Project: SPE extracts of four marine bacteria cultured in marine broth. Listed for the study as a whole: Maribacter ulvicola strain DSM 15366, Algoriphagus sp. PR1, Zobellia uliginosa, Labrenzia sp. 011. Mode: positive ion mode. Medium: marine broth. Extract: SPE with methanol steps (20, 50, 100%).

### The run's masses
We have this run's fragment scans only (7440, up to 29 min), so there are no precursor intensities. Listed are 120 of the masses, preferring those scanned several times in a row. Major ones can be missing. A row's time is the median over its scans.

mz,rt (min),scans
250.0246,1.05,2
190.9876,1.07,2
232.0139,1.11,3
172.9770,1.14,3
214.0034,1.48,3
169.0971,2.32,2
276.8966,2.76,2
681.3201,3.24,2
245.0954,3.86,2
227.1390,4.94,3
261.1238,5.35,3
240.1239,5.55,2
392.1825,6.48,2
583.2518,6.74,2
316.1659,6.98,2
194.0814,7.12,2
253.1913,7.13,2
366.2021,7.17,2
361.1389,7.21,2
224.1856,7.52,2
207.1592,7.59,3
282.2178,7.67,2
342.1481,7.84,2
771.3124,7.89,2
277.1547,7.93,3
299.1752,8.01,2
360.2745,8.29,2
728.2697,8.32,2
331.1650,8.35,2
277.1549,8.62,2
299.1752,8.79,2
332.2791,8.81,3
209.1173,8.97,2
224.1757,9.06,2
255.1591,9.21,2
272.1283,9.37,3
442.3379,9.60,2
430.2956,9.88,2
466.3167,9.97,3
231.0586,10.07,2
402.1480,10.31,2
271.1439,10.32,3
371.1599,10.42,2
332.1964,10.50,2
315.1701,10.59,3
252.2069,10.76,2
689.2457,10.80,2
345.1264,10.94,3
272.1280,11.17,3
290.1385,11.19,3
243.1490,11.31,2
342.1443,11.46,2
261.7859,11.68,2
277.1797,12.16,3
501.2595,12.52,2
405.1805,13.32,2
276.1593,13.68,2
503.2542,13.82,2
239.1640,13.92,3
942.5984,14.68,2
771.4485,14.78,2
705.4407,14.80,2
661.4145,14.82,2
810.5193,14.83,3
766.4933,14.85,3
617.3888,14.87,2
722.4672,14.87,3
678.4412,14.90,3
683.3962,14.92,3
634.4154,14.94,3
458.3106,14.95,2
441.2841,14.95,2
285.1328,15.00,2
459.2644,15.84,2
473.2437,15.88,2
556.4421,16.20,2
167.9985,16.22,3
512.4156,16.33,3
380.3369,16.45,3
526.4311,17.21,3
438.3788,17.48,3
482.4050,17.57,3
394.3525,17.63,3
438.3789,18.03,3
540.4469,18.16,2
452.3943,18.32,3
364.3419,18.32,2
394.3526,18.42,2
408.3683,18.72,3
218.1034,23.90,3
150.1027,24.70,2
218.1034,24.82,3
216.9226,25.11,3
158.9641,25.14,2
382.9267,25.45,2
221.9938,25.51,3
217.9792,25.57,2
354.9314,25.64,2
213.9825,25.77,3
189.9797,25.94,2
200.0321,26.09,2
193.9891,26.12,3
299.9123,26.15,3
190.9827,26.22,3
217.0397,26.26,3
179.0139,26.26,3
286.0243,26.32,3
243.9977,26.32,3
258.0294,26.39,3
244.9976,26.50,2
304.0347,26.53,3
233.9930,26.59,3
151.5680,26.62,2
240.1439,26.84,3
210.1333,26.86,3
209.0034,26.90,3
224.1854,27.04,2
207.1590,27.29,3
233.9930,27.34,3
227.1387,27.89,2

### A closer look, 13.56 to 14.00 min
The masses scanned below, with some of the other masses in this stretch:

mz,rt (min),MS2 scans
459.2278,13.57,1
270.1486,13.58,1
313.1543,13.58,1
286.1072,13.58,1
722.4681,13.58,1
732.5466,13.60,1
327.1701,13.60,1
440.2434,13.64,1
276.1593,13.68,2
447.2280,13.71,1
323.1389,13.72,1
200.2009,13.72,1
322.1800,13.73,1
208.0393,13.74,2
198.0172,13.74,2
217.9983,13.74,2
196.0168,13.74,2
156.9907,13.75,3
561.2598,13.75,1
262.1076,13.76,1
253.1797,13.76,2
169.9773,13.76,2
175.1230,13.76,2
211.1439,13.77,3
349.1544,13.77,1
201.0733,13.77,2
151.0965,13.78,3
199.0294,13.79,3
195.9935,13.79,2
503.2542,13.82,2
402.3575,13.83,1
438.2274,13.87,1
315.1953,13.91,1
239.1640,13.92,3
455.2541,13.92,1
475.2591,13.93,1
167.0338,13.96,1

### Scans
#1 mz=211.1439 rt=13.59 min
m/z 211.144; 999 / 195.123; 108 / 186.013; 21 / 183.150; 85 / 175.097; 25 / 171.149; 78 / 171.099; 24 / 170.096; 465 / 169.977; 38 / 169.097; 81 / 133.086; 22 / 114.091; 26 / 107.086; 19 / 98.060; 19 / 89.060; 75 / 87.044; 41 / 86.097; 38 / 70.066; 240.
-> Ion formula C11H19N2O2+; adduct and structure open.

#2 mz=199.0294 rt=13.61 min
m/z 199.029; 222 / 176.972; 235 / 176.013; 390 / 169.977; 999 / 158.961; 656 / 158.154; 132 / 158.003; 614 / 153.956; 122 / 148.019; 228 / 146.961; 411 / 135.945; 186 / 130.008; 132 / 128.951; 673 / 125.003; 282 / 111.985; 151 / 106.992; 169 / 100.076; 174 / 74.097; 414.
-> Probably not a sample metabolite as such: iron adduct ion, FeC7H13NO2+.

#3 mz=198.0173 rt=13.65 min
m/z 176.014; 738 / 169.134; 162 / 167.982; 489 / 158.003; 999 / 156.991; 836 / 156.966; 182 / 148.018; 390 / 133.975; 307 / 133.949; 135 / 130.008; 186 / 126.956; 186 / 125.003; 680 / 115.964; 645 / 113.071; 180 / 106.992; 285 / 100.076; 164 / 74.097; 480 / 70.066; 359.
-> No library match. No formula scored well.

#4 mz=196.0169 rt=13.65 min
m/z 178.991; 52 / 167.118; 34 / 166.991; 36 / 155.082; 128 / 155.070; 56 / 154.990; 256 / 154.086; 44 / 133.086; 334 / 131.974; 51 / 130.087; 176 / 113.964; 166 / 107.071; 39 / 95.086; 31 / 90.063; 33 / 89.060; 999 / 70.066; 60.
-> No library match. No formula scored well.

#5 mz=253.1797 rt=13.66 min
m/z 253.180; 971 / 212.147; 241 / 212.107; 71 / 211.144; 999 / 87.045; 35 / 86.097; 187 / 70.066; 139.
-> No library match. No formula scored well. Low-mass fragments fit 86.097 C5H12N+. Often a marker: 86.097 (leucine or isoleucine immonium); isomers are possible.

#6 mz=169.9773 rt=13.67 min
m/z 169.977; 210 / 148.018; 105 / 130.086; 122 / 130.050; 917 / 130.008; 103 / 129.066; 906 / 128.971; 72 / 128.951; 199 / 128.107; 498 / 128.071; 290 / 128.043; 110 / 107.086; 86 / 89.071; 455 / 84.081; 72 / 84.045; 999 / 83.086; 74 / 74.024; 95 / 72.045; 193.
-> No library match. No formula scored well. Low-mass fragments fit 74.024 C2H4NO2+.

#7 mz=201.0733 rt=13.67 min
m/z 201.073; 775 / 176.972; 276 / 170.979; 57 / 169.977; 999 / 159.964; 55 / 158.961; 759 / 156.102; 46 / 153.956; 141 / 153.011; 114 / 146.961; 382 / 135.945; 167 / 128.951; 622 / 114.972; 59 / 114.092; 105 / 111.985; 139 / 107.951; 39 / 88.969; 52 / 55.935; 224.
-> Likely inorganic or metal-containing ion.

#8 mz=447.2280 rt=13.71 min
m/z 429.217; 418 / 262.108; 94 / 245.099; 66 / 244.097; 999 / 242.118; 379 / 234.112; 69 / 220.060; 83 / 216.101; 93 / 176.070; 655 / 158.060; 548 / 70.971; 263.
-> Best ion formula, uncertain: C27H31N2O4+.
Peak formulas, by exact mass:
- m/z 158.060 C10H8NO+
- m/z 176.070 C10H10NO2+
- m/z 216.101 C13H14NO2+
- m/z 220.060 C11H10NO4+
- m/z 234.112 C13H16NO3+
- m/z 242.118 C15H16NO2+
- m/z 244.097 C14H14NO3+
- m/z 262.108 C14H16NO4+
- m/z 429.217 C27H29N2O3+ (loss of H2O)

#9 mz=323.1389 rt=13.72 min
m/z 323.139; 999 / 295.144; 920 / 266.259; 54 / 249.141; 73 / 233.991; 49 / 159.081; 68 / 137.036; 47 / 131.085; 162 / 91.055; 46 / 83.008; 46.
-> Best ion formula, uncertain: C19H19N2O3+.
Peak formulas, by exact mass:
- m/z 131.085 C10H11+
- m/z 159.081 C11H11O+
- m/z 295.144 C18H19N2O2+ (loss of CO)
- m/z 323.139 C19H19N2O3+ precursor

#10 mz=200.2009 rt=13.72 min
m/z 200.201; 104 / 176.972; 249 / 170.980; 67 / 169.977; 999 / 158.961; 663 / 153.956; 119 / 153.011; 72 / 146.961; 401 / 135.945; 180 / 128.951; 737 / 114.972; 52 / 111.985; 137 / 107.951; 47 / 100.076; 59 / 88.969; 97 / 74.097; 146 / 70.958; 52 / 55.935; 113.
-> C12H26NO+; most likely C12H25NO as [M+H]+. No structure assigned. Much of the strong signal is not assigned to this ion.

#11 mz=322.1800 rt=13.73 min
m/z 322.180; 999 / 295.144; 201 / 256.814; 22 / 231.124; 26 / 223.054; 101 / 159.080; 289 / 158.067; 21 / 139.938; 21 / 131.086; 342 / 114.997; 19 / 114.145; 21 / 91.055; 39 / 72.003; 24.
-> Best ion formula, uncertain: C21H24NO2+.
Peak formulas, by exact mass:
- m/z 91.055 C7H7+
- m/z 131.086 C10H11+
- m/z 159.080 C11H11O+
- m/z 322.180 C21H24NO2+ precursor

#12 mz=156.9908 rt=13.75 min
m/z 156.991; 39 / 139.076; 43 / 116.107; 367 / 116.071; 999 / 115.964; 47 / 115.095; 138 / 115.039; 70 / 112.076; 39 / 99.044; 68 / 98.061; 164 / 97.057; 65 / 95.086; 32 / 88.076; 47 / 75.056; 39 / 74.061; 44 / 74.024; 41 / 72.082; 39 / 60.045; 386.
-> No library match. No formula scored well.

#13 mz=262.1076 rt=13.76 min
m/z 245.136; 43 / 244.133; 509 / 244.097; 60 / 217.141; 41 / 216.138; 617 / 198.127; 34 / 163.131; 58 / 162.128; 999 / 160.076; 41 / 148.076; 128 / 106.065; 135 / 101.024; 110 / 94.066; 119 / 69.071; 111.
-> Best ion formula, uncertain: C14H16NO4+.
Peak formulas, by exact mass:
- m/z 69.071 C5H9+
- m/z 94.066 C6H8N+
- m/z 101.024 C4H5O3+
- m/z 106.065 C7H8N+
- m/z 148.076 C9H10NO+
- m/z 160.076 C10H10NO+
- m/z 162.128 C11H16N+ (loss of C3O4)
- m/z 244.097 C14H14NO3+ (loss of H2O)

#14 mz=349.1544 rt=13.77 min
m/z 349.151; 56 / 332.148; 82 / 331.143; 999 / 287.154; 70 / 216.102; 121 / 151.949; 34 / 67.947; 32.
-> C21H21N2O3+; most likely C21H20N2O3 as [M+H]+. No structure assigned.
Peak formulas, by exact mass:
- m/z 216.102 C13H14NO2+
- m/z 287.154 C20H19N2+ (loss of CH2O3)
- m/z 331.143 C21H19N2O2+ (loss of H2O)
- m/z 349.151 C21H21N2O3+ precursor

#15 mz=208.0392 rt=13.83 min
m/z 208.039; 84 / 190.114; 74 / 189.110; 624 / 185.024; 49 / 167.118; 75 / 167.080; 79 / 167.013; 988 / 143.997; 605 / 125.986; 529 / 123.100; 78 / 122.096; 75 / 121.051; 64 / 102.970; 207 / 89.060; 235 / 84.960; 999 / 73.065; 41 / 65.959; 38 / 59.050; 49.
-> Probably not a sample metabolite as such: calcium adduct ion, CaC7H10N3O2+.

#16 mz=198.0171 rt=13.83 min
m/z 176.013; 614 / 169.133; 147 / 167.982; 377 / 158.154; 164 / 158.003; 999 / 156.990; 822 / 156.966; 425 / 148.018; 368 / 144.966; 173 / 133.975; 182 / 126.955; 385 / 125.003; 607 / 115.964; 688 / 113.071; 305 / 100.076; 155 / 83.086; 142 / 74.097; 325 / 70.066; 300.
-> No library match. No formula scored well.

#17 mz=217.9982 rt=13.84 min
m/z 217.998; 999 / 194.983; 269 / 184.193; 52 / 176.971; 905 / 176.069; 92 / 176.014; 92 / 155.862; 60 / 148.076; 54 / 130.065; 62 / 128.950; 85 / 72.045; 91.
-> Likely inorganic or metal-containing ion.

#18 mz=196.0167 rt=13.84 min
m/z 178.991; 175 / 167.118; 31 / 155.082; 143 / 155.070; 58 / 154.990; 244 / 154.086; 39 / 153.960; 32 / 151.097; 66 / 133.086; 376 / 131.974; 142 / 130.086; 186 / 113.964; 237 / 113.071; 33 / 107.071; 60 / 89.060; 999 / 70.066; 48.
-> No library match. No formula scored well. Precursor loses NH3 to 178.991.

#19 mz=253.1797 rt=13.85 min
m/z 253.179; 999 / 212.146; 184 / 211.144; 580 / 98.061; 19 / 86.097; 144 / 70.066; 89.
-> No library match. No formula scored well. Low-mass fragments fit 86.097 C5H12N+. Often a marker: 86.097 (leucine or isoleucine immonium); isomers are possible.

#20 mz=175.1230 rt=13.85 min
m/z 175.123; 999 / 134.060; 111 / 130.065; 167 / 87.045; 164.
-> Ion formula C11H15N2+; adduct and structure open.

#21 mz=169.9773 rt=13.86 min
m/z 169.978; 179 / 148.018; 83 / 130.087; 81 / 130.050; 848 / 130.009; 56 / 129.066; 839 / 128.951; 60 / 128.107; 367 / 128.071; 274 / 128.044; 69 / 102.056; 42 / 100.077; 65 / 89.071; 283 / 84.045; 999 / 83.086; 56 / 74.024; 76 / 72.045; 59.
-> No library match. No formula scored well. Low-mass fragments fit 74.024 C2H4NO2+.

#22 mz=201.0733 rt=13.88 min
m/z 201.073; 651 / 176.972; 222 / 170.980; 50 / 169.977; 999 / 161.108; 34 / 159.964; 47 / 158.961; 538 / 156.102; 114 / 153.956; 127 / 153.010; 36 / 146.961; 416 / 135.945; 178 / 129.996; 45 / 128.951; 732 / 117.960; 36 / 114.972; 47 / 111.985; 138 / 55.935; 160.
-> Likely inorganic or metal-containing ion.

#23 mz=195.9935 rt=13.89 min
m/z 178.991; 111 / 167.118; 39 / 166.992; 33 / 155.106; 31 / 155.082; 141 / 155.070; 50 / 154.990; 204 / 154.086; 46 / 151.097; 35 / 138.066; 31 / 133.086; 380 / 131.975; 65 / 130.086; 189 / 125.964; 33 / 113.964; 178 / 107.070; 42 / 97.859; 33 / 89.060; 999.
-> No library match. No formula scored well.

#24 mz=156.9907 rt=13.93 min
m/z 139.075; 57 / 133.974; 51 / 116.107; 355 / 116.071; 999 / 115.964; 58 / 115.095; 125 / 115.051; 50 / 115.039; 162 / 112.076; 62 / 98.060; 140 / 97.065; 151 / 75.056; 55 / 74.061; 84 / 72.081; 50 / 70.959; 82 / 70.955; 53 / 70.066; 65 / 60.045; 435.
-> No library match. No formula scored well.

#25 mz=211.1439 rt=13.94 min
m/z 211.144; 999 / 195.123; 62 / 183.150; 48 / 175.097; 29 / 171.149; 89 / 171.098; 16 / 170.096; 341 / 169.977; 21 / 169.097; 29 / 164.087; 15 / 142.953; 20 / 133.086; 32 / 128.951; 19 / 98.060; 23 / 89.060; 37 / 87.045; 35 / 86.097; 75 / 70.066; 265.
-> Ion formula C11H19N2O2+; adduct and structure open.
Peak formulas, by exact mass:
- m/z 70.066 C4H8N+
- m/z 86.097 C5H12N+
- m/z 87.045 C4H7O2+
- m/z 98.060 C5H8NO+
- m/z 169.097 C8H13N2O2+ (loss of C3H6)
- m/z 183.150 C10H19N2O+ (loss of CO)
- m/z 211.144 C11H19N2O2+ precursor

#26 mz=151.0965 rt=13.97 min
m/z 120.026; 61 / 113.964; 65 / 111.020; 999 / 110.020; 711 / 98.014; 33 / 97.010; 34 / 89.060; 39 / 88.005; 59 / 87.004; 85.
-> Best ion formula, uncertain: C6H15O4+. Much of the strong signal is not assigned to this ion.

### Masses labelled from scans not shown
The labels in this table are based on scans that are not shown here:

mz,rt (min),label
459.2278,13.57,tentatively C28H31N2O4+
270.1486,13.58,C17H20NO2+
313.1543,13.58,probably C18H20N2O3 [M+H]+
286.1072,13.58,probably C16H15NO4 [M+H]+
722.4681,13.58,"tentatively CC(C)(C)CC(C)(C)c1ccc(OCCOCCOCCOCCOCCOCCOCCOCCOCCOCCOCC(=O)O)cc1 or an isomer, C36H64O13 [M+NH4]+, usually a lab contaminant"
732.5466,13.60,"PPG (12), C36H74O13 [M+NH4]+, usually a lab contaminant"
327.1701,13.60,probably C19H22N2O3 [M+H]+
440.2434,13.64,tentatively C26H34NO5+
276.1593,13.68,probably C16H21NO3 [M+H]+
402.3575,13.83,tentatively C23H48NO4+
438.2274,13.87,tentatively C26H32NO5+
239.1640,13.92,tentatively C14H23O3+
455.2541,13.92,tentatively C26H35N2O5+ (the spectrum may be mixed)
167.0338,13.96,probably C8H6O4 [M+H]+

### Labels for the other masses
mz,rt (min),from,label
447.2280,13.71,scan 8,tentatively C27H31N2O4+
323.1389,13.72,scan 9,tentatively C19H19N2O3+
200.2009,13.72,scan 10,probably C12H25NO [M+H]+ (the spectrum may be mixed)
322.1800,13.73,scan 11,tentatively C21H24NO2+
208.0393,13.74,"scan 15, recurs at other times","probably a calcium adduct ion (perhaps background, or a peak's tail)"
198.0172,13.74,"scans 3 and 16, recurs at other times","unknown (perhaps background, or a peak's tail)"
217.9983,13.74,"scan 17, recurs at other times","probably an inorganic or metal-containing ion (perhaps background, or a peak's tail)"
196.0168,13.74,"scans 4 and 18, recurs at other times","unknown (perhaps background, or a peak's tail)"
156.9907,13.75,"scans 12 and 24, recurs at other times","unknown (perhaps background, or a peak's tail)"
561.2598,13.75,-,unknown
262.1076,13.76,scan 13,tentatively C14H16NO4+
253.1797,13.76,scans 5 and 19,unknown
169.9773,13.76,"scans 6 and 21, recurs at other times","unknown (perhaps background, or a peak's tail)"
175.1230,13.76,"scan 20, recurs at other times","probably C11H15N2+ (perhaps background, or a peak's tail)"
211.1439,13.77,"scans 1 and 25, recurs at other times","probably C11H19N2O2+ (perhaps background, or a peak's tail)"
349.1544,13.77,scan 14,probably C21H20N2O3 [M+H]+
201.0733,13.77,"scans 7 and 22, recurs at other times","probably an inorganic or metal-containing ion (perhaps background, or a peak's tail)"
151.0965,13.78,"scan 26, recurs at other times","tentatively C6H15O4+ (the spectrum may be mixed) (perhaps background, or a peak's tail)"
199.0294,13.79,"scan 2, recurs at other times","probably an iron adduct ion (perhaps background, or a peak's tail)"
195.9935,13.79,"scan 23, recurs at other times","unknown (perhaps background, or a peak's tail)"
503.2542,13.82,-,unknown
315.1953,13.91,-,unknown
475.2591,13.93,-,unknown